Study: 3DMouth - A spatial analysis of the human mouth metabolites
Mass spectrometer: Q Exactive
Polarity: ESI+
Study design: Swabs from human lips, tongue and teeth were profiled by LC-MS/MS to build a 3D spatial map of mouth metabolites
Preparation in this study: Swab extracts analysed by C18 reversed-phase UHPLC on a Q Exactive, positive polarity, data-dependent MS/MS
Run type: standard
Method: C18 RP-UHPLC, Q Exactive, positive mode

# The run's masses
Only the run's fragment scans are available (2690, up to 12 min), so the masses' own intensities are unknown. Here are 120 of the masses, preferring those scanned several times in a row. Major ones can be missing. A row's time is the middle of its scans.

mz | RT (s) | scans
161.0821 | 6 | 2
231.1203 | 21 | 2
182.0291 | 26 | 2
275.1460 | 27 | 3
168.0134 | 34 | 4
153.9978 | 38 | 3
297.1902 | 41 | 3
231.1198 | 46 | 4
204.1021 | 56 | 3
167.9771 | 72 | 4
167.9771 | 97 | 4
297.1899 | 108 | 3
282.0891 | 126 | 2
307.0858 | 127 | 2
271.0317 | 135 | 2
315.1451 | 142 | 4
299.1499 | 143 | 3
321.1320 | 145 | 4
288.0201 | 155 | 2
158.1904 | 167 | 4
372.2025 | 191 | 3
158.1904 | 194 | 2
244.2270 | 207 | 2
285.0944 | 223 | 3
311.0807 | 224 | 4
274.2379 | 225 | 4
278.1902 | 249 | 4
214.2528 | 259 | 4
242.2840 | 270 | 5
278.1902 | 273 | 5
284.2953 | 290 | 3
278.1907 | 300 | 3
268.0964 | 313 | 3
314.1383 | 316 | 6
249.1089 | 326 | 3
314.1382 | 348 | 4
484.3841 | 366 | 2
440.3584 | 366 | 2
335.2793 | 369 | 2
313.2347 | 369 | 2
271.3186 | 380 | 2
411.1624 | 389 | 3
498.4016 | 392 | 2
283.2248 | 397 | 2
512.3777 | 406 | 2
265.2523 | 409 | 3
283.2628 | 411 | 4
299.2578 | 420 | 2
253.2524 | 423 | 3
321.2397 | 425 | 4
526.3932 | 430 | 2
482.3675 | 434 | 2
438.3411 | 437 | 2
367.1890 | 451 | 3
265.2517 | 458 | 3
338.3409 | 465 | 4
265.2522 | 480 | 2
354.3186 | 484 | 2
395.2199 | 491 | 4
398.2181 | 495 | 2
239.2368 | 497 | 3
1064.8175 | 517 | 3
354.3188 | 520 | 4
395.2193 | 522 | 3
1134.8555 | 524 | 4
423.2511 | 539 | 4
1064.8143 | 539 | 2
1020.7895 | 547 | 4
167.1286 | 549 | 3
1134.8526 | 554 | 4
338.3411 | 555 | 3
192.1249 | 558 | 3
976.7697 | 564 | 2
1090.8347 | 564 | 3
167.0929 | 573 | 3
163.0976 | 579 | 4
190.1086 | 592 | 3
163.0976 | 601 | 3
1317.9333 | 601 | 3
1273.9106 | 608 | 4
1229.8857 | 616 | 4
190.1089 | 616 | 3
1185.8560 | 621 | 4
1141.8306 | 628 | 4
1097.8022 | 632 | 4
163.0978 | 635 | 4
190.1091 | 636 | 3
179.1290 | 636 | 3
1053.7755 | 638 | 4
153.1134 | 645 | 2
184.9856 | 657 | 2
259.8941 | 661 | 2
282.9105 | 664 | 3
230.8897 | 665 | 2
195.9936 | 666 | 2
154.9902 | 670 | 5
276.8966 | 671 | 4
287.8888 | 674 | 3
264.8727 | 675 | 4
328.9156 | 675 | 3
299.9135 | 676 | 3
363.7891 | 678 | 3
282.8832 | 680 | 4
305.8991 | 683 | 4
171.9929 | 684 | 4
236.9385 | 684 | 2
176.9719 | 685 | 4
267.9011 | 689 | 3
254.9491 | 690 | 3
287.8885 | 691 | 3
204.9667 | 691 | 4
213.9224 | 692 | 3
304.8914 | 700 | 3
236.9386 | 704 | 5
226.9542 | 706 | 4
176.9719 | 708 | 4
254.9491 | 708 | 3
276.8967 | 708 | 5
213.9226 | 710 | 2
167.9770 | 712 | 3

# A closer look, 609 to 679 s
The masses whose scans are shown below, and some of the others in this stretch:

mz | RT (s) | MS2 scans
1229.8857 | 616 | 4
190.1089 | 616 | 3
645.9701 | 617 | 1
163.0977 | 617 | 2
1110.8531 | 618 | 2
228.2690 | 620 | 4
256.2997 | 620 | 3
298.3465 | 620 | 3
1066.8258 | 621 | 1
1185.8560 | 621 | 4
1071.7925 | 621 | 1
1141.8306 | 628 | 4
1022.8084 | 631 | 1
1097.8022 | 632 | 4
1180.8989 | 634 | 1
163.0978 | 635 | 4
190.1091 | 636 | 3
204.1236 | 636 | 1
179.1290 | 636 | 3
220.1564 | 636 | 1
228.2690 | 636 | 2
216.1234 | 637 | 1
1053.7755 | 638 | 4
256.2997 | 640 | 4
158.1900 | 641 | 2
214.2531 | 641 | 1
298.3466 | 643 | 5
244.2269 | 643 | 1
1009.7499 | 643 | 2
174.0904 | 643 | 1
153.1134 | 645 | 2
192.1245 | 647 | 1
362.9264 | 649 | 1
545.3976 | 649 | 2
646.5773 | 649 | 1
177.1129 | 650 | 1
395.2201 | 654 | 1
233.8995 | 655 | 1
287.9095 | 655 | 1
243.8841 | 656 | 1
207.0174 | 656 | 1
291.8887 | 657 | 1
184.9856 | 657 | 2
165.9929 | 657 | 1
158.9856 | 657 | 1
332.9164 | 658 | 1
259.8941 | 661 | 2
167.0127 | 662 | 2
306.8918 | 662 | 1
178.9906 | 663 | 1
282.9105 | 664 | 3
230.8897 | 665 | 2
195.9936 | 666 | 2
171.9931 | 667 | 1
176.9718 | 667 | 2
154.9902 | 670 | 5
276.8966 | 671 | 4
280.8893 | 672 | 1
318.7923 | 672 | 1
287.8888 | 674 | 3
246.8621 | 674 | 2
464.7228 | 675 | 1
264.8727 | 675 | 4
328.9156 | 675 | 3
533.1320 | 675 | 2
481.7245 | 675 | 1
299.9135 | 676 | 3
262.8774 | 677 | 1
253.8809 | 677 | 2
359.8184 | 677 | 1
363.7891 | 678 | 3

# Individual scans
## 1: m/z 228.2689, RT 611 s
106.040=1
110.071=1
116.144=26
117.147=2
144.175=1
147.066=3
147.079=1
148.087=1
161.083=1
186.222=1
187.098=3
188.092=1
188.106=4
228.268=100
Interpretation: Composition C15H34N+; not identified further. Estimated probability 0.96. Likely class: Organonitrogen compounds.
Fragment ions:
  116.144 C7H18N+ (C8H16 lost)
  228.268 C15H34N+ precursor

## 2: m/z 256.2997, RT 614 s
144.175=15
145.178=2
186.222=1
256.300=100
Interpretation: Composition C17H38N+; not identified further. Estimated probability 1.00. Likely class: Organonitrogen compounds.
Fragment ions:
  144.175 C9H22N+ (C8H16 lost)
  186.222 C12H28N+ (C5H10 lost)
  256.300 C17H38N+ precursor

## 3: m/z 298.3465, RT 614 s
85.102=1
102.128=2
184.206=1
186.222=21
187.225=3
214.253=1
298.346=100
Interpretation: Composition C20H44N+; not identified further. Estimated probability 0.97. Likely class: Organonitrogen compounds.
Fragment ions:
  102.128 C6H16N+ (C14H28 lost)
  186.222 C12H28N+ (C8H16 lost)
  298.346 C20H44N+ precursor

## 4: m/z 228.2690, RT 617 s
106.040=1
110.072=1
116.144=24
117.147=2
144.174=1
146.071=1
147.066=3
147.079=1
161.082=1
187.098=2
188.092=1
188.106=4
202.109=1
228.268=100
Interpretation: Composition C15H34N+; not identified further. Estimated probability 0.96. Likely class: Organonitrogen compounds.
Fragment ions:
  116.144 C7H18N+ (C8H16 lost)
  228.268 C15H34N+ precursor

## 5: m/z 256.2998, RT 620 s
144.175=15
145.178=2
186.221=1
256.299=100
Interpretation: Composition C17H38N+; not identified further. Estimated probability 1.00. Likely class: Organonitrogen compounds.
Fragment ions:
  144.175 C9H22N+ (C8H16 lost)
  186.221 C12H28N+ (C5H10 lost)
  256.299 C17H38N+ precursor

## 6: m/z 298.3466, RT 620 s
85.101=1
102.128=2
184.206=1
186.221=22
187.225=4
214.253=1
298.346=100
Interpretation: Composition C20H44N+; not identified further. Estimated probability 0.97. Likely class: Organonitrogen compounds.
Fragment ions:
  102.128 C6H16N+ (C14H28 lost)
  186.221 C12H28N+ (C8H16 lost)
  298.346 C20H44N+ precursor

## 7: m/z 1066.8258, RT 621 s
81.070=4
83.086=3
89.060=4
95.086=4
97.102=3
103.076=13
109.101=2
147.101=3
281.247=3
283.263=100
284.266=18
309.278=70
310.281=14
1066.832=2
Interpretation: C58H116NO15+; most likely C58H112O15 as [M+NH4]+. No structure assigned. Estimated probability 0.73.
Possible structures for C58H112O15 [M+NH4]+ (probability):
  CCCCCCCCC=CCCCCCCCC(=O)OCCOCCOCCOCCOCCOCCOCCOCCOCCOCCOCCOCCOC(=O)CCCCCCCCCCCCCCC (in silico) 0.18
  not listed 0.82
Fragment ions:
  95.086 C7H11+
  103.076 C5H11O2+
  283.263 C18H35O2+
  309.278 C20H37O2+
  1066.832 C58H116NO15+ precursor

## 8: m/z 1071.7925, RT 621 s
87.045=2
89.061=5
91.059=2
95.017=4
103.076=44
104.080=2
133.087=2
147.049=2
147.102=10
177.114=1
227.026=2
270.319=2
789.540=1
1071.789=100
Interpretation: Ion formula probably C58H112NaO15+. Another ion of the same compound would help confirm this. Estimated probability 0.72.
Fragment ions:
  87.045 C4H7O2+
  103.076 C5H11O2+
  147.102 C7H15O3+
  1071.789 C58H112NaO15+ precursor

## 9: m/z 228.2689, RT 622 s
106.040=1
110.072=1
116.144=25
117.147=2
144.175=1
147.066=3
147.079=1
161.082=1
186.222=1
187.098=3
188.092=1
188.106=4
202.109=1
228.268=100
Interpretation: Composition C15H34N+; not identified further. Estimated probability 0.96. Likely class: Organonitrogen compounds.
Fragment ions:
  116.144 C7H18N+ (C8H16 lost)
  228.268 C15H34N+ precursor

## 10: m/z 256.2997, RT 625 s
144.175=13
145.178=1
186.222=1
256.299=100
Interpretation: Composition C17H38N+; not identified further. Estimated probability 1.00. Likely class: Organonitrogen compounds.
Fragment ions:
  144.175 C9H22N+ (C8H16 lost)
  186.222 C12H28N+ (C5H10 lost)
  256.299 C17H38N+ precursor

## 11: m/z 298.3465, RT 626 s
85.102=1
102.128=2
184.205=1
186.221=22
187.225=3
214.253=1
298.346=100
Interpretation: Composition C20H44N+; not identified further. Estimated probability 0.97. Likely class: Organonitrogen compounds.
Fragment ions:
  102.128 C6H16N+ (C14H28 lost)
  186.221 C12H28N+ (C8H16 lost)
  298.346 C20H44N+ precursor

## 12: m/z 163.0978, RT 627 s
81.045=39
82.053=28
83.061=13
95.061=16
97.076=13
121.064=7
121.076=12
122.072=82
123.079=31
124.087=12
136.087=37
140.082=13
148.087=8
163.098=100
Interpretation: Composition C8H11N4+; not identified further. Estimated probability 1.00.
Fragment ions:
  81.045 C4H5N2+ (C4H6N2 lost)
  83.061 C4H7N2+ (C4H4N2 lost)
  95.061 C5H7N2+ (C3H4N2 lost)
  97.076 C5H9N2+ (C3H2N2 lost)
  121.076 C7H9N2+ (CH2N2 lost)
  122.072 C6H8N3+ (C2H3N lost)
  124.087 C6H10N3+ (C2HN lost)
  136.087 C7H10N3+ (HCN lost)
  163.098 C8H11N4+ precursor

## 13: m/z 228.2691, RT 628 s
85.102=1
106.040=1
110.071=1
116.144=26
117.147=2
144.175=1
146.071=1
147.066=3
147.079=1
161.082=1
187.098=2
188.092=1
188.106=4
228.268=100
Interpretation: Composition C15H34N+; not identified further. Estimated probability 0.96. Likely class: Organonitrogen compounds.
Fragment ions:
  116.144 C7H18N+ (C8H16 lost)
  228.268 C15H34N+ precursor

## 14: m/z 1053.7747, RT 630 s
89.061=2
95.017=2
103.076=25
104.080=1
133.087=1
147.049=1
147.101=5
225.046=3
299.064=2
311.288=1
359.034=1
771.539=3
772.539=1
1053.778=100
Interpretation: C58H110NaO14+; most likely C58H110O14 as [M+Na]+. No structure assigned. Another ion of the same compound would help confirm this. Estimated probability 0.80.
Fragment ions:
  103.076 C5H11O2+
  147.101 C7H15O3+
  299.064 C9H15O11+
  1053.778 C58H110NaO14+ precursor

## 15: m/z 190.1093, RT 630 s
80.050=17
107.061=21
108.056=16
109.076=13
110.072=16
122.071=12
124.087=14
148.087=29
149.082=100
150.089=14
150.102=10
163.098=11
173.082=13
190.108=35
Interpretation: Composition C9H12N5+; not identified further. Estimated probability 0.97.
Fragment ions:
  80.050 C5H6N+ (C4H6N4 lost)
  107.061 C6H7N2+ (C3H5N3 lost)
  108.056 C5H6N3+ (C4H6N2 lost)
  109.076 C6H9N2+ (C3H3N3 lost)
  110.072 C5H8N3+ (C4H4N2 lost)
  122.071 C6H8N3+ (C3H4N2 lost)
  124.087 C6H10N3+ (C3H2N2 lost)
  148.087 C8H10N3+ (CH2N2 lost)
  149.082 C7H9N4+ (C2H3N lost)
  150.102 C8H12N3+ (CN2 lost)
  163.098 C8H11N4+ (HCN lost)
  173.082 C9H9N4+ (NH3 lost)
  190.108 C9H12N5+ precursor

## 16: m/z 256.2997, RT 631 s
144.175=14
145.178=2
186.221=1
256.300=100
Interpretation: Composition C17H38N+; not identified further. Estimated probability 1.00. Likely class: Organonitrogen compounds.
Fragment ions:
  144.175 C9H22N+ (C8H16 lost)
  186.221 C12H28N+ (C5H10 lost)
  256.300 C17H38N+ precursor

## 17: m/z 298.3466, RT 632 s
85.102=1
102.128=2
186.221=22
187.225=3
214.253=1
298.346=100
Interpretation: Composition C20H44N+; not identified further. Estimated probability 0.97. Likely class: Organonitrogen compounds.
Fragment ions:
  102.128 C6H16N+ (C14H28 lost)
  186.221 C12H28N+ (C8H16 lost)
  298.346 C20H44N+ precursor

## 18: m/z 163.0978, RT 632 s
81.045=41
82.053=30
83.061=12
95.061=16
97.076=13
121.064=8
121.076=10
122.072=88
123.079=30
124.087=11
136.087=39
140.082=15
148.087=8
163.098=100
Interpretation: Composition C8H11N4+; not identified further. Estimated probability 1.00.
Fragment ions:
  81.045 C4H5N2+ (C4H6N2 lost)
  83.061 C4H7N2+ (C4H4N2 lost)
  95.061 C5H7N2+ (C3H4N2 lost)
  97.076 C5H9N2+ (C3H2N2 lost)
  121.076 C7H9N2+ (CH2N2 lost)
  122.072 C6H8N3+ (C2H3N lost)
  124.087 C6H10N3+ (C2HN lost)
  136.087 C7H10N3+ (HCN lost)
  163.098 C8H11N4+ precursor

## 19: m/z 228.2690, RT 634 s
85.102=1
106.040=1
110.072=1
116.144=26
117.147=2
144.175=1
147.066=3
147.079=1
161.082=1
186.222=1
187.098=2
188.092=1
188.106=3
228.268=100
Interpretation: Composition C15H34N+; not identified further. Estimated probability 0.96. Likely class: Organonitrogen compounds.
Fragment ions:
  116.144 C7H18N+ (C8H16 lost)
  228.268 C15H34N+ precursor

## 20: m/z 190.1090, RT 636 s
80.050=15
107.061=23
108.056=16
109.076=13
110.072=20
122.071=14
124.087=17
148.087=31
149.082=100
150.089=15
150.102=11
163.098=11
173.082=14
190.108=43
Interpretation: Composition C9H12N5+; not identified further. Estimated probability 0.97.
Fragment ions:
  80.050 C5H6N+ (C4H6N4 lost)
  107.061 C6H7N2+ (C3H5N3 lost)
  108.056 C5H6N3+ (C4H6N2 lost)
  109.076 C6H9N2+ (C3H3N3 lost)
  110.072 C5H8N3+ (C4H4N2 lost)
  122.071 C6H8N3+ (C3H4N2 lost)
  124.087 C6H10N3+ (C3H2N2 lost)
  148.087 C8H10N3+ (CH2N2 lost)
  149.082 C7H9N4+ (C2H3N lost)
  150.102 C8H12N3+ (CN2 lost)
  163.098 C8H11N4+ (HCN lost)
  173.082 C9H9N4+ (NH3 lost)
  190.108 C9H12N5+ precursor

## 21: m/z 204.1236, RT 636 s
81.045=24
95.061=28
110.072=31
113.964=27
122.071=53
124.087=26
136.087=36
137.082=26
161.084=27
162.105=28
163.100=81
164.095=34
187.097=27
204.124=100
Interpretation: Composition C10H14N5+; not identified further. Estimated probability 1.00.
Fragment ions:
  81.045 C4H5N2+ (C6H9N3 lost)
  95.061 C5H7N2+ (C5H7N3 lost)
  110.072 C5H8N3+ (C5H6N2 lost)
  122.071 C6H8N3+ (C4H6N2 lost)
  124.087 C6H10N3+ (C4H4N2 lost)
  136.087 C7H10N3+ (C3H4N2 lost)
  137.082 C6H9N4+ (C4H5N lost)
  161.084 C8H9N4+ (C2H5N lost)
  162.105 C9H12N3+ (CH2N2 lost)
  163.100 C8H11N4+ (C2H3N lost)
  164.095 C7H10N5+ (C3H4 lost)
  187.097 C10H11N4+ (NH3 lost)
  204.124 C10H14N5+ precursor

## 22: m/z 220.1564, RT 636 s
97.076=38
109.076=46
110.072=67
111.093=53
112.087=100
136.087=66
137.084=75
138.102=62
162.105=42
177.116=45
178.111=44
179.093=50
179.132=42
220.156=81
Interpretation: Ion formula probably C11H18N5+. Estimated probability 0.52.
Fragment ions:
  97.076 C5H9N2+ (C6H9N3 lost)
  109.076 C6H9N2+ (C5H9N3 lost)
  110.072 C5H8N3+ (C6H10N2 lost)
  111.093 C6H11N2+ (C5H7N3 lost)
  112.087 C5H10N3+ (C6H8N2 lost)
  136.087 C7H10N3+ (C4H8N2 lost)
  137.084 C6H9N4+ (C5H9N lost)
  138.102 C7H12N3+ (C4H6N2 lost)
  162.105 C9H12N3+ (C2H6N2 lost)
  177.116 C9H13N4+ (C2H5N lost)
  178.111 C8H12N5+ (C3H6 lost)
  179.132 C9H15N4+ (C2H3N lost)
  220.156 C11H18N5+ precursor

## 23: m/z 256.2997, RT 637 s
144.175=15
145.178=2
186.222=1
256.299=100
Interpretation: Composition C17H38N+; not identified further. Estimated probability 1.00. Likely class: Organonitrogen compounds.
Fragment ions:
  144.175 C9H22N+ (C8H16 lost)
  186.222 C12H28N+ (C5H10 lost)
  256.299 C17H38N+ precursor

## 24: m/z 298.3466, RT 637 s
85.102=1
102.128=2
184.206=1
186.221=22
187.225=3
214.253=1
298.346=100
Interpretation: Composition C20H44N+; not identified further. Estimated probability 0.97. Likely class: Organonitrogen compounds.
Fragment ions:
  102.128 C6H16N+ (C14H28 lost)
  186.221 C12H28N+ (C8H16 lost)
  298.346 C20H44N+ precursor

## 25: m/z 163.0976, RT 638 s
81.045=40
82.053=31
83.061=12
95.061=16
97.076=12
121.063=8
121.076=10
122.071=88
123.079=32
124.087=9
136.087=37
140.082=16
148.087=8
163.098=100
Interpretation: Composition C8H11N4+; not identified further. Estimated probability 1.00.
Fragment ions:
  81.045 C4H5N2+ (C4H6N2 lost)
  83.061 C4H7N2+ (C4H4N2 lost)
  95.061 C5H7N2+ (C3H4N2 lost)
  97.076 C5H9N2+ (C3H2N2 lost)
  121.076 C7H9N2+ (CH2N2 lost)
  122.071 C6H8N3+ (C2H3N lost)
  124.087 C6H10N3+ (C2HN lost)
  136.087 C7H10N3+ (HCN lost)
  163.098 C8H11N4+ precursor

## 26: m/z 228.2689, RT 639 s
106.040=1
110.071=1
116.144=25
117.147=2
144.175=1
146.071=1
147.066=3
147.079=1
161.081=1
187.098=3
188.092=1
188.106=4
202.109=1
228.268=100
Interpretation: Composition C15H34N+; not identified further. Estimated probability 0.96. Likely class: Organonitrogen compounds.
Fragment ions:
  116.144 C7H18N+ (C8H16 lost)
  228.268 C15H34N+ precursor

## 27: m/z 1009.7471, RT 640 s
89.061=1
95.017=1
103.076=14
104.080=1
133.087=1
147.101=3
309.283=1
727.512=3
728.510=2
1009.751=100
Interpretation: Ion formula probably C56H106NaO13+. Another ion of the same compound would help confirm this. Estimated probability 0.68.
Fragment ions:
  103.076 C5H11O2+
  147.101 C7H15O3+
  309.283 C20H37O2+
  1009.751 C56H106NaO13+ precursor

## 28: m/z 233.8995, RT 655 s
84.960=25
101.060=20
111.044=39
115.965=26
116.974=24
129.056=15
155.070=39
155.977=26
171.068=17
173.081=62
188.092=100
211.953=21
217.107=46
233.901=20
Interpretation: No confident match or formula.

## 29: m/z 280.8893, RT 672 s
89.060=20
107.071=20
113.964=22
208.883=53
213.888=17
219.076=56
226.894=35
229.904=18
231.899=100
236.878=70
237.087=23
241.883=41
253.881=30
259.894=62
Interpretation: Reads as inorganic or metal-containing ion. Estimated probability 0.80.

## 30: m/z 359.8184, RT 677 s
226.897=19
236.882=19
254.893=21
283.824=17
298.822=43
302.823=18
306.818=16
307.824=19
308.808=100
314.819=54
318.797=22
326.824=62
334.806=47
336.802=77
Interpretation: Reads as inorganic or metal-containing ion. Estimated probability 0.80.

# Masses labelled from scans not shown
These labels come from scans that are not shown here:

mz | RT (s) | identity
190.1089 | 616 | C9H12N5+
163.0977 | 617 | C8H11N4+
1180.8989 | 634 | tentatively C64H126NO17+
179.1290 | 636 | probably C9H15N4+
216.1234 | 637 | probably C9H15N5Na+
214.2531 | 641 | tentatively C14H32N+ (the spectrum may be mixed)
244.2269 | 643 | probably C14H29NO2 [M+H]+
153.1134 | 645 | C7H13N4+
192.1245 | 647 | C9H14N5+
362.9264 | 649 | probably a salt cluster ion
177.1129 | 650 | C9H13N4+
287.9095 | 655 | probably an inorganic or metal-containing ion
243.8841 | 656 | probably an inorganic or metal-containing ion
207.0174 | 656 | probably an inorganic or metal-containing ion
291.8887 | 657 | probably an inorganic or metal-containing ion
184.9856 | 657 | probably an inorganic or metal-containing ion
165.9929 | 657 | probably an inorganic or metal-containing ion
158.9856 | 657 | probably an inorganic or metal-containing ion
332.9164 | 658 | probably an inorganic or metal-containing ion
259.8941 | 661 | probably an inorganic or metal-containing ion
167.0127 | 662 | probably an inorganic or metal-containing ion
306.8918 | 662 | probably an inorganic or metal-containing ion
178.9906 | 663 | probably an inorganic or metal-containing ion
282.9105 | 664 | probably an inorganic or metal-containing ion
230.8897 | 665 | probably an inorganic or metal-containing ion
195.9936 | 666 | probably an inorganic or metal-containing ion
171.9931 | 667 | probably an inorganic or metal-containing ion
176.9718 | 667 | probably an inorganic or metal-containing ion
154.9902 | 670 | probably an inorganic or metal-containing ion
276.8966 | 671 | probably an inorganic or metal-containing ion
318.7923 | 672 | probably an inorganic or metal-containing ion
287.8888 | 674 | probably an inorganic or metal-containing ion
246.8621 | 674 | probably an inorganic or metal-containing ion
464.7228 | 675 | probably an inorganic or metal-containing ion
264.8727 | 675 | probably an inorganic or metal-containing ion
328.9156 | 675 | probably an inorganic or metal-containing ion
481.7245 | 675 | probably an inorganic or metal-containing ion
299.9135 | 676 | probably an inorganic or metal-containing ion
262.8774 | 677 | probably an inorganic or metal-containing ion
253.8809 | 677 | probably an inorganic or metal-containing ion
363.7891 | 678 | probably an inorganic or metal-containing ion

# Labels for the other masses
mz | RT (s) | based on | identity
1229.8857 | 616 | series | likely an ethoxylated polymer, in a series with steps of C2H4O
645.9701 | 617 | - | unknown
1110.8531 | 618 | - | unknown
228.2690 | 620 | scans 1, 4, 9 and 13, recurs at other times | C15H34N+ (perhaps background, or a peak's tail)
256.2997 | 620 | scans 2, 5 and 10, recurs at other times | C17H38N+ (perhaps background, or a peak's tail)
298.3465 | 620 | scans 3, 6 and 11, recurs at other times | C20H44N+ (perhaps background, or a peak's tail)
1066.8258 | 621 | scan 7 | probably C58H112O15 [M+NH4]+
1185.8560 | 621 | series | likely an ethoxylated polymer, in a series with steps of C2H4O
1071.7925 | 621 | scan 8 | tentatively C58H112NaO15+
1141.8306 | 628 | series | likely an ethoxylated polymer, in a series with steps of C2H4O
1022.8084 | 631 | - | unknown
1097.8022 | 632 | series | likely an ethoxylated polymer, in a series with steps of C2H4O
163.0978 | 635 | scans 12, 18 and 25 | C8H11N4+
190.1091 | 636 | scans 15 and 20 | C9H12N5+
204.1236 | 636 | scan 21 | C10H14N5+
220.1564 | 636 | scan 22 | tentatively C11H18N5+
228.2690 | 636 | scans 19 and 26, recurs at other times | C15H34N+ (perhaps background, or a peak's tail)
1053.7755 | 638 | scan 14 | probably C58H110O14 [M+Na]+, in a PEG-type series, so probably a contaminant
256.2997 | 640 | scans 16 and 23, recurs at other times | C17H38N+ (perhaps background, or a peak's tail)
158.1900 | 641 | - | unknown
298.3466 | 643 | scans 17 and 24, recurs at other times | C20H44N+ (perhaps background, or a peak's tail)
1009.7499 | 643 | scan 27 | tentatively C56H106NaO13+, in a PEG-type series, so probably a contaminant
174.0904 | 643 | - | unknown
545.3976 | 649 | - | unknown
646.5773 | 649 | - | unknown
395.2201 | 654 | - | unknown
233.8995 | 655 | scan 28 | unknown
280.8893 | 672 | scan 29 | probably an inorganic or metal-containing ion
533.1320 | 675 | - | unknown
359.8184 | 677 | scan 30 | probably an inorganic or metal-containing ion